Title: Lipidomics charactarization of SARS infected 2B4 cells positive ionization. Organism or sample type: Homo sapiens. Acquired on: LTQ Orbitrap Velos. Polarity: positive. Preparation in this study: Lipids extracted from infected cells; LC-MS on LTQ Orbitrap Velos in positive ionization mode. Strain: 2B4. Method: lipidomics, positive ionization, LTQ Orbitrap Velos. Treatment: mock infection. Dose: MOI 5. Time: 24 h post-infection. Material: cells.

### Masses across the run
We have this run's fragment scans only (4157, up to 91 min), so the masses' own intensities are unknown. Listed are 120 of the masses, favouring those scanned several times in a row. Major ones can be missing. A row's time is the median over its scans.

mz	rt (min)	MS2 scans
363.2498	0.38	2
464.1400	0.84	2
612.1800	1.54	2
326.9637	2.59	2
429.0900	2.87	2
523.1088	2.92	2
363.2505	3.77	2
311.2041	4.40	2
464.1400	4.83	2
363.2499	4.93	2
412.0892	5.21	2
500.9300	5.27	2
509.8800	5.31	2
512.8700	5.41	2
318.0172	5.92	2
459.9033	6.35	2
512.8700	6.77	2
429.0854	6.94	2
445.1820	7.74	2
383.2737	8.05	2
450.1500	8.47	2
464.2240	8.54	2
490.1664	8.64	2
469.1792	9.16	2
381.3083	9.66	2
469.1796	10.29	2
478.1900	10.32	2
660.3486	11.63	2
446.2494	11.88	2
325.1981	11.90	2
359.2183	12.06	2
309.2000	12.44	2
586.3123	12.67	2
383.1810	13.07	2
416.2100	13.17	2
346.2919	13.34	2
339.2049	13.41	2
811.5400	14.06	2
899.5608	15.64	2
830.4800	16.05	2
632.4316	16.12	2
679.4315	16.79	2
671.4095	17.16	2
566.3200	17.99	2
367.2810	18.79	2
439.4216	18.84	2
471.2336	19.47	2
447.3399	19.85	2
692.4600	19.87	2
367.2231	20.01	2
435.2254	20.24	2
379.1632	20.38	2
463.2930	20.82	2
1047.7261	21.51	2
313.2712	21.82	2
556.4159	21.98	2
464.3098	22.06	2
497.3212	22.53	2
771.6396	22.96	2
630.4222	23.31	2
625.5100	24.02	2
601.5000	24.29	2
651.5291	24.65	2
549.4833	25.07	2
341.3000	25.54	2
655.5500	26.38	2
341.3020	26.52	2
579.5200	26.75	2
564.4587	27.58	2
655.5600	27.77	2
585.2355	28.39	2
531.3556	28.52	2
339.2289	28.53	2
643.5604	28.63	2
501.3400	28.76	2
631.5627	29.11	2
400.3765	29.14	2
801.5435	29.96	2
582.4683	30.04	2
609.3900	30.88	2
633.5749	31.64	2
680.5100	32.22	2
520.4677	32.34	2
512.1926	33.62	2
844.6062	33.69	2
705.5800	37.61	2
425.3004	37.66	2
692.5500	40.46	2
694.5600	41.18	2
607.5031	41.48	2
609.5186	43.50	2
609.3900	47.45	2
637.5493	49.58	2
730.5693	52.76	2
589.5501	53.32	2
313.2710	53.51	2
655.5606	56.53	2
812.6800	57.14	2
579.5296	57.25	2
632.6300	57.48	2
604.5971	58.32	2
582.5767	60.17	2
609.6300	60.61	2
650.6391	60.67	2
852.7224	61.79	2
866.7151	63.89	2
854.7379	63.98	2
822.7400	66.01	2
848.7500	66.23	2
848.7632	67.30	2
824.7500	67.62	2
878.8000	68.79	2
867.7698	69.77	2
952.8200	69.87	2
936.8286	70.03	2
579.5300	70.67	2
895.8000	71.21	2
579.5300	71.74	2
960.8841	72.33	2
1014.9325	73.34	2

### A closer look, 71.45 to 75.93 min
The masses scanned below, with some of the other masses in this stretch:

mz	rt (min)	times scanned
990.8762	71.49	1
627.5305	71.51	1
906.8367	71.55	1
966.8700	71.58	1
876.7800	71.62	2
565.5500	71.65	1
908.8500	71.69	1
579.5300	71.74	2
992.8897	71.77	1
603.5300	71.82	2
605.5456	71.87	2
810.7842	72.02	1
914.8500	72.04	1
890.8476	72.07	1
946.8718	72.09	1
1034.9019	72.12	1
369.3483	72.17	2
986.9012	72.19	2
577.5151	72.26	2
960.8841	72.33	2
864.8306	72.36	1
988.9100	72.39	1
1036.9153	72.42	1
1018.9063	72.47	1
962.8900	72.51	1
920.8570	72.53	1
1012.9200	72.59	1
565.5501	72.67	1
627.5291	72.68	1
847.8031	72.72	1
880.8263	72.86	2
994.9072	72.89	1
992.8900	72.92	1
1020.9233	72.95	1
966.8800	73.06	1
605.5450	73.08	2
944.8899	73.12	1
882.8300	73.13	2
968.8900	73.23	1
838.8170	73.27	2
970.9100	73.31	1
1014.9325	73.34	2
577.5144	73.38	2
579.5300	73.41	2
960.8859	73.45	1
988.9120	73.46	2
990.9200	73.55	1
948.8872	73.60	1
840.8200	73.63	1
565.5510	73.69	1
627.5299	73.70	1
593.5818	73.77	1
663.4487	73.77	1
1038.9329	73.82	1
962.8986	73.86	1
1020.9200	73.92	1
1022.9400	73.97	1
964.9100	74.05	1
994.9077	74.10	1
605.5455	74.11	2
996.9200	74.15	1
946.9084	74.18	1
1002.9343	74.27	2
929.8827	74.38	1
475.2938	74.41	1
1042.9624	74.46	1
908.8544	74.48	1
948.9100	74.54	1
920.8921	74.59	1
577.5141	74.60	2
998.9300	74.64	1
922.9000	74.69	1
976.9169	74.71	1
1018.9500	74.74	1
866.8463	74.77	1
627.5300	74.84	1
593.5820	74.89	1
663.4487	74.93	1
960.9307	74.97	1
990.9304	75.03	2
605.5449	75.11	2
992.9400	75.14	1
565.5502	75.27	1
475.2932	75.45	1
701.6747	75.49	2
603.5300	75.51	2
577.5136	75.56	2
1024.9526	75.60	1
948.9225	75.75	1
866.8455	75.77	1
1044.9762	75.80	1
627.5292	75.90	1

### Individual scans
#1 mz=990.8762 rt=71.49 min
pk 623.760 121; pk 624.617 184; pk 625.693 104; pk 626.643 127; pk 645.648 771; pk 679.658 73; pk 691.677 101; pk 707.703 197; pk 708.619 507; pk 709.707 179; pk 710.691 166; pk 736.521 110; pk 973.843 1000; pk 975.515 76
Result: Ion formula probably C65H116NO5+. This ion alone may not settle the call.

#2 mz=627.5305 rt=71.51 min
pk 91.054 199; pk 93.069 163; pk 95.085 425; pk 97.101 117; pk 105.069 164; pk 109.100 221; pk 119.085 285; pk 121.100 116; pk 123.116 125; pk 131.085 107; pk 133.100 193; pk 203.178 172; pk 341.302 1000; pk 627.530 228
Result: Ion C41H71O4+, likely [M+H-H2O]+ of C41H72O5; structure open. Likely class: Glycerolipids.
Assigned peaks: m/z 91.054 C7H7+; m/z 93.069 C7H9+; m/z 95.085 C7H11+; m/z 97.101 C7H13+; m/z 105.069 C8H9+; m/z 109.100 C8H13+; m/z 119.085 C9H11+; m/z 121.100 C9H13+; m/z 123.116 C9H15+; m/z 131.085 C10H11+; m/z 133.100 C10H13+; m/z 203.178 C15H23+; m/z 341.302 C21H41O3+; m/z 627.530 C41H71O4+ precursor

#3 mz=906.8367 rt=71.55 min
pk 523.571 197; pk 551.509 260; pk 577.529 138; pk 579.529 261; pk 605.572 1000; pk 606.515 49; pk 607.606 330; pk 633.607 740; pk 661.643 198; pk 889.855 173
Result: Ion formula probably C57H112NO6+. This scan alone may not settle the call.

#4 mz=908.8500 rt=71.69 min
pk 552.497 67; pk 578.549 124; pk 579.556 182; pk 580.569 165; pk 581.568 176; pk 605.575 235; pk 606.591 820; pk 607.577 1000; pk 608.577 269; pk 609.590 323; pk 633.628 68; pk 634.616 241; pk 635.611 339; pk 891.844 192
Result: Ion formula probably C57H112NO6+. The selected precursor is its M+2 isotope peak.

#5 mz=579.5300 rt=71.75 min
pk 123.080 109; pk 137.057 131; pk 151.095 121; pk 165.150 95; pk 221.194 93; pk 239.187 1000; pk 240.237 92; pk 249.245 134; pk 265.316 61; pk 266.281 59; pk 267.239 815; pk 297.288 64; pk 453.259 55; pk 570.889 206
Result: The ion is C37H71O4+. This scan alone may not settle the call.

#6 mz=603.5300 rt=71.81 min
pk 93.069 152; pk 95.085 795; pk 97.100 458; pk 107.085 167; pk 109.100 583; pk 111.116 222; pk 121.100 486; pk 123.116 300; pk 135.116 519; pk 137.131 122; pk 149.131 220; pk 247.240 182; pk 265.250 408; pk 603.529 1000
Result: Ion C39H71O4+, likely [M+H-H2O]+ of C39H72O5; structure open.
Assigned peaks: m/z 93.069 C7H9+; m/z 95.085 C7H11+; m/z 97.100 C7H13+; m/z 107.085 C8H11+; m/z 109.100 C8H13+; m/z 111.116 C8H15+; m/z 121.100 C9H13+; m/z 123.116 C9H15+; m/z 135.116 C10H15+; m/z 137.131 C10H17+; m/z 149.131 C11H17+; m/z 247.240 C18H31+; m/z 265.250 C18H33O+; m/z 603.529 C39H71O4+ precursor

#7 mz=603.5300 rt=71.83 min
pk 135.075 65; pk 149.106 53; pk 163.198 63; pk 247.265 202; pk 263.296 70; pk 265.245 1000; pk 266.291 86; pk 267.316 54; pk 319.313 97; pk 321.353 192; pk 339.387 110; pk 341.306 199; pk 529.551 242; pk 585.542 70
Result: Ion formula probably C39H71O4+.

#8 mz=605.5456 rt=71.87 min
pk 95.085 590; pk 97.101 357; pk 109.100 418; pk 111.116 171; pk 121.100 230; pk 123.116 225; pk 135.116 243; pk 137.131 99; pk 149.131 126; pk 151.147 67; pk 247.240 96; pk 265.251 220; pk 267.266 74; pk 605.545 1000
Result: Ion C39H73O4+, likely [M+H-H2O]+ of C39H74O5; structure open. Likely class: Glycerolipids.
Assigned peaks: m/z 95.085 C7H11+; m/z 97.101 C7H13+; m/z 109.100 C8H13+; m/z 111.116 C8H15+; m/z 121.100 C9H13+; m/z 123.116 C9H15+; m/z 135.116 C10H15+; m/z 137.131 C10H17+; m/z 149.131 C11H17+; m/z 151.147 C11H19+; m/z 247.240 C18H31+; m/z 265.251 C18H33O+; m/z 267.266 C18H35O+; m/z 605.545 C39H73O4+ precursor

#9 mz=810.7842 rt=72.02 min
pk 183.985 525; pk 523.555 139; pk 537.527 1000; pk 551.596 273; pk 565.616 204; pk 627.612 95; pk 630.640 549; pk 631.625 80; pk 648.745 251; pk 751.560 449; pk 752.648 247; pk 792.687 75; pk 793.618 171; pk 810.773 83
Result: Ion formula probably C51H104NO5+. This scan alone may not settle the call.

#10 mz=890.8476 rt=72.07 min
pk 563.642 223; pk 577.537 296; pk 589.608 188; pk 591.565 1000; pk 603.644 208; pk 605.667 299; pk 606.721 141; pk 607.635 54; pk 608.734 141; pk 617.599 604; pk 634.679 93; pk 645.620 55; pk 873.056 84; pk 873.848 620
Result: Ion formula probably C57H112NO5+.
Assigned peaks: m/z 591.565 C39H75O3+; m/z 607.635 C41H83O2+; m/z 634.679 C43H88NO+

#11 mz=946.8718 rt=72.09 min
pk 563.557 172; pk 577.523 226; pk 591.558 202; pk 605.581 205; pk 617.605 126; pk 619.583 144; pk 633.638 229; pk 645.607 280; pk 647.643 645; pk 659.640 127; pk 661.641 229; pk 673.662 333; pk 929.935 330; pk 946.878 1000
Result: Ion formula probably C60H116NO6+.

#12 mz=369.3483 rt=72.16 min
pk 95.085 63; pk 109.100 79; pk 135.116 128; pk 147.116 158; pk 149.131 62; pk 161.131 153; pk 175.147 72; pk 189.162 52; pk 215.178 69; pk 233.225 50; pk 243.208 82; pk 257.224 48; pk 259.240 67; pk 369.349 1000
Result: The ion is C27H45+. Likely class: Steroids and steroid derivatives.
Assigned peaks: m/z 95.085 C7H11+; m/z 109.100 C8H13+; m/z 135.116 C10H15+; m/z 147.116 C11H15+; m/z 149.131 C11H17+; m/z 161.131 C12H17+; m/z 175.147 C13H19+; m/z 189.162 C14H21+; m/z 215.178 C16H23+; m/z 233.225 C17H29+; m/z 243.208 C18H27+; m/z 257.224 C19H29+; m/z 259.240 C19H31+; m/z 369.349 C27H45+ precursor

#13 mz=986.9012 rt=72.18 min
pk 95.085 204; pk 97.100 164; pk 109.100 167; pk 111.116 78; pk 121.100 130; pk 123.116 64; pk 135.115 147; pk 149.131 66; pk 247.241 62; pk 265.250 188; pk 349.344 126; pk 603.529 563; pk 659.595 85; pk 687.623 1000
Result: triacylglycerol; TG 60:3; C63H116O6; [M+NH4]+.
Assigned peaks: m/z 95.085 C7H11+; m/z 97.100 C7H13+; m/z 109.100 C8H13+; m/z 111.116 C8H15+; m/z 121.100 C9H13+; m/z 123.116 C9H15+; m/z 135.115 C10H15+; m/z 149.131 C11H17+; m/z 247.241 C18H31+; m/z 265.250 C18H33O+; m/z 349.344 C24H45O+; m/z 603.529 C39H71O4+; m/z 687.623 C45H83O4+

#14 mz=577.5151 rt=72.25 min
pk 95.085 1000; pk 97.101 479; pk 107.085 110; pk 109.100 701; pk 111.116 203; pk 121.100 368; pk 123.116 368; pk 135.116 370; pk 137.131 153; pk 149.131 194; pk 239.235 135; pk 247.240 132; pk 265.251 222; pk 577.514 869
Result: The ion is C37H69O4+. Likely class: Glycerolipids.
Assigned peaks: m/z 95.085 C7H11+; m/z 97.101 C7H13+; m/z 107.085 C8H11+; m/z 109.100 C8H13+; m/z 111.116 C8H15+; m/z 121.100 C9H13+; m/z 123.116 C9H15+; m/z 135.116 C10H15+; m/z 137.131 C10H17+; m/z 149.131 C11H17+; m/z 239.235 C16H31O+; m/z 247.240 C18H31+; m/z 265.251 C18H33O+; m/z 577.514 C37H69O4+ precursor

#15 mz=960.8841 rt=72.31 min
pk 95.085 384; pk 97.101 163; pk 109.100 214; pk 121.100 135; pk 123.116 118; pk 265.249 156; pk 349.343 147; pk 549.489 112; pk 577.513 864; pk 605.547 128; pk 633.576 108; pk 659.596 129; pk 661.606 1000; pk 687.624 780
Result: Level 3: TG 58:2 | C61H114O6 | [M+NH4]+.
Assigned peaks: m/z 95.085 C7H11+; m/z 97.101 C7H13+; m/z 109.100 C8H13+; m/z 121.100 C9H13+; m/z 123.116 C9H15+; m/z 349.343 C24H45O+; m/z 577.513 C37H69O4+; m/z 605.547 C39H73O4+; m/z 633.576 C41H77O4+; m/z 661.606 C43H81O4+; m/z 687.624 C45H83O4+

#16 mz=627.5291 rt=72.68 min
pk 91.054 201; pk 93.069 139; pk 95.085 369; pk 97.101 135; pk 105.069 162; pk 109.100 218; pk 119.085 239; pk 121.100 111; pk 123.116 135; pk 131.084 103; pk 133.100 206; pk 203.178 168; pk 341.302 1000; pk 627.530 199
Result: Ion C41H71O4+, likely [M+H-H2O]+ of C41H72O5; structure open. Likely class: Glycerolipids.
Assigned peaks: m/z 91.054 C7H7+; m/z 93.069 C7H9+; m/z 95.085 C7H11+; m/z 97.101 C7H13+; m/z 105.069 C8H9+; m/z 109.100 C8H13+; m/z 119.085 C9H11+; m/z 121.100 C9H13+; m/z 123.116 C9H15+; m/z 131.084 C10H11+; m/z 133.100 C10H13+; m/z 203.178 C15H23+; m/z 341.302 C21H41O3+; m/z 627.530 C41H71O4+ precursor

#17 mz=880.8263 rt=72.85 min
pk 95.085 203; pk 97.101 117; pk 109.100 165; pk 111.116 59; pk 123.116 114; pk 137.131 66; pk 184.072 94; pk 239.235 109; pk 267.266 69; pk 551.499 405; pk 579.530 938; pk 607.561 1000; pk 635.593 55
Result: triacylglycerol; TG 52:0; C55H106O6; [M+NH4]+.
Assigned peaks: m/z 95.085 C7H11+; m/z 97.101 C7H13+; m/z 109.100 C8H13+; m/z 111.116 C8H15+; m/z 123.116 C9H15+; m/z 137.131 C10H17+; m/z 239.235 C16H31O+; m/z 267.266 C18H35O+; m/z 551.499 C35H67O4+; m/z 579.530 C37H71O4+; m/z 607.561 C39H75O4+; m/z 635.593 C41H79O4+

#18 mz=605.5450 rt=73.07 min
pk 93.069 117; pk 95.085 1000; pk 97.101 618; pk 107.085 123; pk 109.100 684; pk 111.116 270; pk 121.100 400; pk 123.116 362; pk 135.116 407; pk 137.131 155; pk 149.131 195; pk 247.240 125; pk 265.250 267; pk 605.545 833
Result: Ion C39H73O4+, likely [M+H-H2O]+ of C39H74O5; structure open.
Assigned peaks: m/z 93.069 C7H9+; m/z 95.085 C7H11+; m/z 97.101 C7H13+; m/z 107.085 C8H11+; m/z 109.100 C8H13+; m/z 111.116 C8H15+; m/z 121.100 C9H13+; m/z 123.116 C9H15+; m/z 135.116 C10H15+; m/z 137.131 C10H17+; m/z 149.131 C11H17+; m/z 247.240 C18H31+; m/z 265.250 C18H33O+; m/z 605.545 C39H73O4+ precursor

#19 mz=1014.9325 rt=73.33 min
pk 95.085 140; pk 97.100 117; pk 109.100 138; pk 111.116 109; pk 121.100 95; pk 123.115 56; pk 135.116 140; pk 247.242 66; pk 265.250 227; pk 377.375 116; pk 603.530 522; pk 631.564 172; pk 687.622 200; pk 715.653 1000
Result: Lipid: TG 62:3 (C65H120O6, [M+NH4]+).
Assigned peaks: m/z 95.085 C7H11+; m/z 97.100 C7H13+; m/z 109.100 C8H13+; m/z 111.116 C8H15+; m/z 121.100 C9H13+; m/z 123.115 C9H15+; m/z 135.116 C10H15+; m/z 265.250 C18H33O+; m/z 377.375 C26H49O+; m/z 603.530 C39H71O4+; m/z 631.564 C41H75O4+; m/z 687.622 C45H83O4+; m/z 715.653 C47H87O4+

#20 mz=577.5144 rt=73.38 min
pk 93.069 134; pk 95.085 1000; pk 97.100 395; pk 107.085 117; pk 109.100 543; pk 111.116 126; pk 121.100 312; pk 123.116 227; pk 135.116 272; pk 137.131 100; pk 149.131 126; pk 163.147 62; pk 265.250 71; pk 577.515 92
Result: The ion is C37H69O4+. Likely class: Glycerolipids.
Assigned peaks: m/z 93.069 C7H9+; m/z 95.085 C7H11+; m/z 97.100 C7H13+; m/z 107.085 C8H11+; m/z 109.100 C8H13+; m/z 111.116 C8H15+; m/z 121.100 C9H13+; m/z 123.116 C9H15+; m/z 135.116 C10H15+; m/z 137.131 C10H17+; m/z 149.131 C11H17+; m/z 163.147 C12H19+; m/z 265.250 C18H33O+; m/z 577.515 C37H69O4+ precursor

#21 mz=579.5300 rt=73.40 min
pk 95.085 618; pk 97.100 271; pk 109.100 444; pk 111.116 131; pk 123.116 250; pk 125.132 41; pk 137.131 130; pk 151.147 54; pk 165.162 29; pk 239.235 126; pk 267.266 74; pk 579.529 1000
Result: The ion is C37H71O4+. Likely class: Glycerolipids.
Assigned peaks: m/z 95.085 C7H11+; m/z 97.100 C7H13+; m/z 109.100 C8H13+; m/z 111.116 C8H15+; m/z 123.116 C9H15+; m/z 125.132 C9H17+; m/z 137.131 C10H17+; m/z 151.147 C11H19+; m/z 165.162 C12H21+; m/z 239.235 C16H31O+; m/z 267.266 C18H35O+; m/z 579.529 C37H71O4+ precursor

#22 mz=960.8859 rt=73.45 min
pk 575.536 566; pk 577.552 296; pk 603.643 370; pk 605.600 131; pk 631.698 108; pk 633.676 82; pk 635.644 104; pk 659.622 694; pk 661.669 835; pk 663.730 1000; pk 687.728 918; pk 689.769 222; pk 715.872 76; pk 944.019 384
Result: Ion formula probably C61H118NO6+. Likely class: Glycerolipids.
Assigned peaks: m/z 575.536 C38H71O3+; m/z 577.552 C38H73O3+; m/z 663.730 C46H95O+

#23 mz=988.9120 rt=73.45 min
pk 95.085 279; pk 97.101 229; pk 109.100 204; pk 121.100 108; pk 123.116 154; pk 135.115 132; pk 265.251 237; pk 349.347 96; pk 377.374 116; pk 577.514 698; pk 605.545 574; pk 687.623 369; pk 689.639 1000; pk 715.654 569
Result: Ion formula probably C63H122NO6+.
Assigned peaks: m/z 95.085 C7H11+; m/z 97.101 C7H13+; m/z 109.100 C8H13+; m/z 121.100 C9H13+; m/z 123.116 C9H15+; m/z 135.115 C10H15+; m/z 265.251 C18H33O+; m/z 377.374 C26H49O+; m/z 577.514 C37H69O4+; m/z 605.545 C39H73O4+; m/z 687.623 C45H83O4+; m/z 689.639 C45H85O4+; m/z 715.654 C47H87O4+

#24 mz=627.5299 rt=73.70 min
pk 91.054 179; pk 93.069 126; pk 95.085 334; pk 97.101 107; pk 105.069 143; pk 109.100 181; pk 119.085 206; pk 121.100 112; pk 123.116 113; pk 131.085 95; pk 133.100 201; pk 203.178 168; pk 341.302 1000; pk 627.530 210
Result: Ion C41H71O4+, likely [M+H-H2O]+ of C41H72O5; structure open. Likely class: Glycerolipids.
Assigned peaks: m/z 91.054 C7H7+; m/z 93.069 C7H9+; m/z 95.085 C7H11+; m/z 97.101 C7H13+; m/z 105.069 C8H9+; m/z 109.100 C8H13+; m/z 119.085 C9H11+; m/z 121.100 C9H13+; m/z 123.116 C9H15+; m/z 131.085 C10H11+; m/z 133.100 C10H13+; m/z 203.178 C15H23+; m/z 341.302 C21H41O3+; m/z 627.530 C41H71O4+ precursor

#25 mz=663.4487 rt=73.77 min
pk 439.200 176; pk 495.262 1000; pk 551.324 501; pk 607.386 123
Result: Putatively Tris(2,4-di-tert-butylphenyl)phosphate (C42H63O4P, [M+H]+): CC(C)(C)c1ccc(OP(=O)(Oc2ccc(C(C)(C)C)cc2C(C)(C)C)Oc2ccc(C(C)(C)C)cc2C(C)(C)C)c(C(C)(C)C)c1.
Assigned peaks: m/z 439.200 C26H32O4P+; m/z 495.262 C30H40O4P+; m/z 551.324 C34H48O4P+; m/z 607.386 C38H56O4P+ (C4H8 lost)

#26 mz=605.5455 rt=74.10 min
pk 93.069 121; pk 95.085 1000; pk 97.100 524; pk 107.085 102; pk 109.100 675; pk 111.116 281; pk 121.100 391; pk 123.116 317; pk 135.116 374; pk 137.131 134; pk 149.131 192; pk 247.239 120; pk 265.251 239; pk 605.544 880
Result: Ion C39H73O4+, likely [M+H-H2O]+ of C39H74O5; structure open. Likely class: Glycerolipids.
Assigned peaks: m/z 93.069 C7H9+; m/z 95.085 C7H11+; m/z 97.100 C7H13+; m/z 107.085 C8H11+; m/z 109.100 C8H13+; m/z 111.116 C8H15+; m/z 121.100 C9H13+; m/z 123.116 C9H15+; m/z 135.116 C10H15+; m/z 137.131 C10H17+; m/z 149.131 C11H17+; m/z 247.239 C18H31+; m/z 265.251 C18H33O+; m/z 605.544 C39H73O4+ precursor

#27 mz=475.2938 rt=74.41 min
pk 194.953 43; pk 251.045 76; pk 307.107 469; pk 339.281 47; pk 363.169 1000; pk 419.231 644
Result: Ion C28H44O4P+, likely [M+H]+ of C28H43O4P; structure open. Likely class: Organic phosphoric acids and derivatives.
Assigned peaks: m/z 251.045 C12H12O4P+; m/z 307.107 C16H20O4P+; m/z 363.169 C20H28O4P+; m/z 419.231 C24H36O4P+ (C4H8 lost)
Possible structures for C28H43O4P [M+H]+ (probability): bis(2,4-ditert-butylphenyl) hydrogen phosphate, CC(C)(C)c1ccc(OP(=O)(O)Oc2ccc(C(C)(C)C)cc2C(C)(C)C)c(C(C)(C)C)c1: 0.35; none of these: 0.65

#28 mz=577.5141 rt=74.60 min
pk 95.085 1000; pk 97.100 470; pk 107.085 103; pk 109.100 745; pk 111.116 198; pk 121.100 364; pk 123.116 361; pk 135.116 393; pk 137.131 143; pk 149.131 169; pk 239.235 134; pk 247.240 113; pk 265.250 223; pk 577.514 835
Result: The ion is C37H69O4+. Likely class: Glycerolipids.
Assigned peaks: m/z 95.085 C7H11+; m/z 97.100 C7H13+; m/z 107.085 C8H11+; m/z 109.100 C8H13+; m/z 111.116 C8H15+; m/z 121.100 C9H13+; m/z 123.116 C9H15+; m/z 135.116 C10H15+; m/z 137.131 C10H17+; m/z 149.131 C11H17+; m/z 239.235 C16H31O+; m/z 247.240 C18H31+; m/z 265.250 C18H33O+; m/z 577.514 C37H69O4+ precursor

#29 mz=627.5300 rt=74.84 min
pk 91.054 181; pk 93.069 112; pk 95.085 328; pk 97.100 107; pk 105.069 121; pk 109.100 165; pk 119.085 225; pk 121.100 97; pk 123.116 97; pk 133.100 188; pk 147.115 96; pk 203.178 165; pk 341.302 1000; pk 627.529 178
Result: Ion C41H71O4+, likely [M+H-H2O]+ of C41H72O5; structure open. Likely class: Glycerolipids.
Assigned peaks: m/z 91.054 C7H7+; m/z 93.069 C7H9+; m/z 95.085 C7H11+; m/z 97.100 C7H13+; m/z 105.069 C8H9+; m/z 109.100 C8H13+; m/z 119.085 C9H11+; m/z 121.100 C9H13+; m/z 123.116 C9H15+; m/z 133.100 C10H13+; m/z 147.115 C11H15+; m/z 203.178 C15H23+; m/z 341.302 C21H41O3+; m/z 627.529 C41H71O4+ precursor

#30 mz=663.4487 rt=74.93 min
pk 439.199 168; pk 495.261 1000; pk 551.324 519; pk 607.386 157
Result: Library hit: Tris(2,4-di-tert-butylphenyl)phosphate; C42H63O4P; [M+H]+; CC(C)(C)c1cc(C(C)(C)C)ccc1OP(=O)(Oc1ccc(C(C)(C)C)cc1C(C)(C)C)Oc1ccc(C(C)(C)C)cc1C(C)(C)C. Class: Organic phosphoric acids and derivatives.
Assigned peaks: m/z 439.199 C26H32O4P+; m/z 495.261 C30H40O4P+; m/z 551.324 C34H48O4P+; m/z 607.386 C38H56O4P+ (C4H8 lost)

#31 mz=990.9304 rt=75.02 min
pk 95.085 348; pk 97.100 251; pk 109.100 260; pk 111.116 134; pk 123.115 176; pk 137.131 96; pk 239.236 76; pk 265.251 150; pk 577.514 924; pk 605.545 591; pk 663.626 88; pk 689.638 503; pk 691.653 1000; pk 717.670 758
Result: [M+NH4]+ of TG 60:1, C63H120O6 (rule-based lipid annotation).
Assigned peaks: m/z 95.085 C7H11+; m/z 97.100 C7H13+; m/z 109.100 C8H13+; m/z 111.116 C8H15+; m/z 123.115 C9H15+; m/z 137.131 C10H17+; m/z 239.236 C16H31O+; m/z 265.251 C18H33O+; m/z 577.514 C37H69O4+; m/z 605.545 C39H73O4+; m/z 663.626 C43H83O4+; m/z 689.638 C45H85O4+; m/z 691.653 C45H87O4+; m/z 717.670 C47H89O4+

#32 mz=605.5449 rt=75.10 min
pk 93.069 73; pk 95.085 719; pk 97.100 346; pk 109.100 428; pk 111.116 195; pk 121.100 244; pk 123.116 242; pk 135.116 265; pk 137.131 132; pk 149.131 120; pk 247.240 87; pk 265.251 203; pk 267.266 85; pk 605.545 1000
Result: Ion C39H73O4+, likely [M+H-H2O]+ of C39H74O5; structure open.
Assigned peaks: m/z 93.069 C7H9+; m/z 95.085 C7H11+; m/z 97.100 C7H13+; m/z 109.100 C8H13+; m/z 111.116 C8H15+; m/z 121.100 C9H13+; m/z 123.116 C9H15+; m/z 135.116 C10H15+; m/z 137.131 C10H17+; m/z 149.131 C11H17+; m/z 247.240 C18H31+; m/z 265.251 C18H33O+; m/z 267.266 C18H35O+; m/z 605.545 C39H73O4+ precursor

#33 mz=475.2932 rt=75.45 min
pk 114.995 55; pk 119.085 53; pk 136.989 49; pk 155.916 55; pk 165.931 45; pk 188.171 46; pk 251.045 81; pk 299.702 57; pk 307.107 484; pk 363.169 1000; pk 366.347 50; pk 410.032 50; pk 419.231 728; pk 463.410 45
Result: Ion C28H44O4P+, likely [M+H]+ of C28H43O4P; structure open. Likely class: Organic phosphoric acids and derivatives.
Assigned peaks: m/z 119.085 C9H11+; m/z 251.045 C12H12O4P+; m/z 307.107 C16H20O4P+; m/z 363.169 C20H28O4P+; m/z 419.231 C24H36O4P+ (C4H8 lost)
Possible structures for C28H43O4P [M+H]+ (probability): bis(2,4-ditert-butylphenyl) hydrogen phosphate, CC(C)(C)c1ccc(OP(=O)(O)Oc2ccc(C(C)(C)C)cc2C(C)(C)C)c(C(C)(C)C)c1: 0.34; none of these: 0.66

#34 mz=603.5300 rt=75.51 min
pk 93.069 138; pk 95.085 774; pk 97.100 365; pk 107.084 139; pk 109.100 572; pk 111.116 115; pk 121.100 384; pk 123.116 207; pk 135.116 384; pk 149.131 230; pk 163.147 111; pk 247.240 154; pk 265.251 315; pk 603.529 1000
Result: Ion C39H71O4+, likely [M+H-H2O]+ of C39H72O5; structure open. Likely class: Glycerolipids.
Assigned peaks: m/z 93.069 C7H9+; m/z 95.085 C7H11+; m/z 97.100 C7H13+; m/z 107.084 C8H11+; m/z 109.100 C8H13+; m/z 111.116 C8H15+; m/z 121.100 C9H13+; m/z 123.116 C9H15+; m/z 135.116 C10H15+; m/z 149.131 C11H17+; m/z 163.147 C12H19+; m/z 247.240 C18H31+; m/z 265.251 C18H33O+; m/z 603.529 C39H71O4+ precursor

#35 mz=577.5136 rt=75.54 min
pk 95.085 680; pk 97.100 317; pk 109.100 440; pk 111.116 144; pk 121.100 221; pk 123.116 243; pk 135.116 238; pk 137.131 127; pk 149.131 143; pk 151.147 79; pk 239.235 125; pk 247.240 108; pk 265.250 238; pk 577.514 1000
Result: The ion is C37H69O4+.
Assigned peaks: m/z 95.085 C7H11+; m/z 97.100 C7H13+; m/z 109.100 C8H13+; m/z 111.116 C8H15+; m/z 121.100 C9H13+; m/z 123.116 C9H15+; m/z 135.116 C10H15+; m/z 137.131 C10H17+; m/z 149.131 C11H17+; m/z 151.147 C11H19+; m/z 239.235 C16H31O+; m/z 247.240 C18H31+; m/z 265.250 C18H33O+; m/z 577.514 C37H69O4+ precursor

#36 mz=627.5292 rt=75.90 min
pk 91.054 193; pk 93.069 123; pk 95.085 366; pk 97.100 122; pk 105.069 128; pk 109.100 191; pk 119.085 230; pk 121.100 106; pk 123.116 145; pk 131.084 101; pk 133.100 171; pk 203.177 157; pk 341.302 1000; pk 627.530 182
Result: Ion C41H71O4+, likely [M+H-H2O]+ of C41H72O5; structure open. Likely class: Glycerolipids.
Assigned peaks: m/z 91.054 C7H7+; m/z 93.069 C7H9+; m/z 95.085 C7H11+; m/z 97.100 C7H13+; m/z 105.069 C8H9+; m/z 109.100 C8H13+; m/z 119.085 C9H11+; m/z 121.100 C9H13+; m/z 123.116 C9H15+; m/z 131.084 C10H11+; m/z 133.100 C10H13+; m/z 203.177 C15H23+; m/z 341.302 C21H41O3+; m/z 627.530 C41H71O4+ precursor

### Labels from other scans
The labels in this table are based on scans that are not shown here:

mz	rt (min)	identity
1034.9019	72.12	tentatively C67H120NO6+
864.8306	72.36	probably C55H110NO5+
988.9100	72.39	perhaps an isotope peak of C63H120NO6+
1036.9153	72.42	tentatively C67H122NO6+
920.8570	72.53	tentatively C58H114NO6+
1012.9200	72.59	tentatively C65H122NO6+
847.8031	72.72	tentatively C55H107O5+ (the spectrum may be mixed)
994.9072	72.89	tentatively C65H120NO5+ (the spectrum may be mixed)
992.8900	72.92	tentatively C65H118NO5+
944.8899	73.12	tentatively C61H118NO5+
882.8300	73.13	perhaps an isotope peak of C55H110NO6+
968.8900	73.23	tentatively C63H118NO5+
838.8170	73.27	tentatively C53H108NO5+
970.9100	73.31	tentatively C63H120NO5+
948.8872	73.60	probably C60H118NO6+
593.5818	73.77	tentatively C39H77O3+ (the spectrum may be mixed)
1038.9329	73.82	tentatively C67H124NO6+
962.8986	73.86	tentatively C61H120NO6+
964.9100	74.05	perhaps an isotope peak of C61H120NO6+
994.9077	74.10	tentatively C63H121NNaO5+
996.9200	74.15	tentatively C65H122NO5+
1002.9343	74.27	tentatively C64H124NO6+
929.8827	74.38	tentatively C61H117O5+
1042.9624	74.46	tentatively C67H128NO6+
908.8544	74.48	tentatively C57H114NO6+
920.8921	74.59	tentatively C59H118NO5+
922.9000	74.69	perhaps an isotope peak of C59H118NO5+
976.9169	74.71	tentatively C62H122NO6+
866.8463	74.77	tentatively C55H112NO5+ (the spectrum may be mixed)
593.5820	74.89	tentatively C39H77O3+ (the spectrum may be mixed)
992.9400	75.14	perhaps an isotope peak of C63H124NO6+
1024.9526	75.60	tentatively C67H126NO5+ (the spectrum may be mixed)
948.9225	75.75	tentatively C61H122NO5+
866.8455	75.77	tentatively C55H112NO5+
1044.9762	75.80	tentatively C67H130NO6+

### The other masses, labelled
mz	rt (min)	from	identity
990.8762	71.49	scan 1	tentatively C65H116NO5+
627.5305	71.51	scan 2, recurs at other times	probably C41H72O5 [M+H-H2O]+ (perhaps background, or a peak's tail)
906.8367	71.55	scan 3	tentatively C57H112NO6+
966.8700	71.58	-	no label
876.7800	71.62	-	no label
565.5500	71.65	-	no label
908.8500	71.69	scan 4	perhaps an isotope peak of C57H112NO6+
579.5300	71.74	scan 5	probably C37H71O4+
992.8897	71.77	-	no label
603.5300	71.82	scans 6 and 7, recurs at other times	probably C39H72O5 [M+H-H2O]+ (perhaps background, or a peak's tail)
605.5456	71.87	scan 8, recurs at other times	probably C39H74O5 [M+H-H2O]+ (perhaps background, or a peak's tail)
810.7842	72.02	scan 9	tentatively C51H104NO5+
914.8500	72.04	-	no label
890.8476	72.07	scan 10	tentatively C57H112NO5+
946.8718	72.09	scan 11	tentatively C60H116NO6+
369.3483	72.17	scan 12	C27H45+
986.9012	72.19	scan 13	TG 60:3, C63H116O6 [M+NH4]+
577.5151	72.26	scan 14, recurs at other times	C37H69O4+ (perhaps background, or a peak's tail)
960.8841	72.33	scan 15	TG 58:2, C61H114O6 [M+NH4]+
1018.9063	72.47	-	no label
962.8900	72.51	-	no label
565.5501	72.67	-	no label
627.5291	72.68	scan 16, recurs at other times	probably C41H72O5 [M+H-H2O]+ (perhaps background, or a peak's tail)
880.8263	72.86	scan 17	TG 52:0, C55H106O6 [M+NH4]+
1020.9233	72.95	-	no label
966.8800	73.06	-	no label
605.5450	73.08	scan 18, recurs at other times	probably C39H74O5 [M+H-H2O]+ (perhaps background, or a peak's tail)
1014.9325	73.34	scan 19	TG 62:3, C65H120O6 [M+NH4]+
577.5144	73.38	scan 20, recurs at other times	C37H69O4+ (perhaps background, or a peak's tail)
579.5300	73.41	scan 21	C37H71O4+
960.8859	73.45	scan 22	tentatively C61H118NO6+
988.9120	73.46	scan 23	tentatively C63H122NO6+
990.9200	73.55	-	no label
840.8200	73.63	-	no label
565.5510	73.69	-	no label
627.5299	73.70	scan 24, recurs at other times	probably C41H72O5 [M+H-H2O]+ (perhaps background, or a peak's tail)
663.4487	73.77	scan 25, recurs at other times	putatively Tris(2,4-di-tert-butylphenyl)phosphate, C42H63O4P [M+H]+, usually a lab contaminant (perhaps background, or a peak's tail)
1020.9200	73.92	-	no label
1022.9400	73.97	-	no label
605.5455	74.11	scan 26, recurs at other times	probably C39H74O5 [M+H-H2O]+ (perhaps background, or a peak's tail)
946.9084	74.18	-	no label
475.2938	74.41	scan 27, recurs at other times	probably C28H43O4P [M+H]+ (perhaps background, or a peak's tail)
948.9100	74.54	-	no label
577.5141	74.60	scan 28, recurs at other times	C37H69O4+ (perhaps background, or a peak's tail)
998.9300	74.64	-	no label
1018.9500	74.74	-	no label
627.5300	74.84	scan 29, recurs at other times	probably C41H72O5 [M+H-H2O]+ (perhaps background, or a peak's tail)
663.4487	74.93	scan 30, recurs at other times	putatively Tris(2,4-di-tert-butylphenyl)phosphate, C42H63O4P [M+H]+, usually a lab contaminant (perhaps background, or a peak's tail)
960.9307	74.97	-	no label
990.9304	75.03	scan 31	TG 60:1, C63H120O6 [M+NH4]+
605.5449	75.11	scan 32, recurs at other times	probably C39H74O5 [M+H-H2O]+ (perhaps background, or a peak's tail)
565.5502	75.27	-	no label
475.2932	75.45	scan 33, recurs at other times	probably C28H43O4P [M+H]+ (perhaps background, or a peak's tail)
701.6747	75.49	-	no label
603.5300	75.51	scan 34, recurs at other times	probably C39H72O5 [M+H-H2O]+ (perhaps background, or a peak's tail)
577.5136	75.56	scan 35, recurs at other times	C37H69O4+ (perhaps background, or a peak's tail)
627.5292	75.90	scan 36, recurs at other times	probably C41H72O5 [M+H-H2O]+ (perhaps background, or a peak's tail)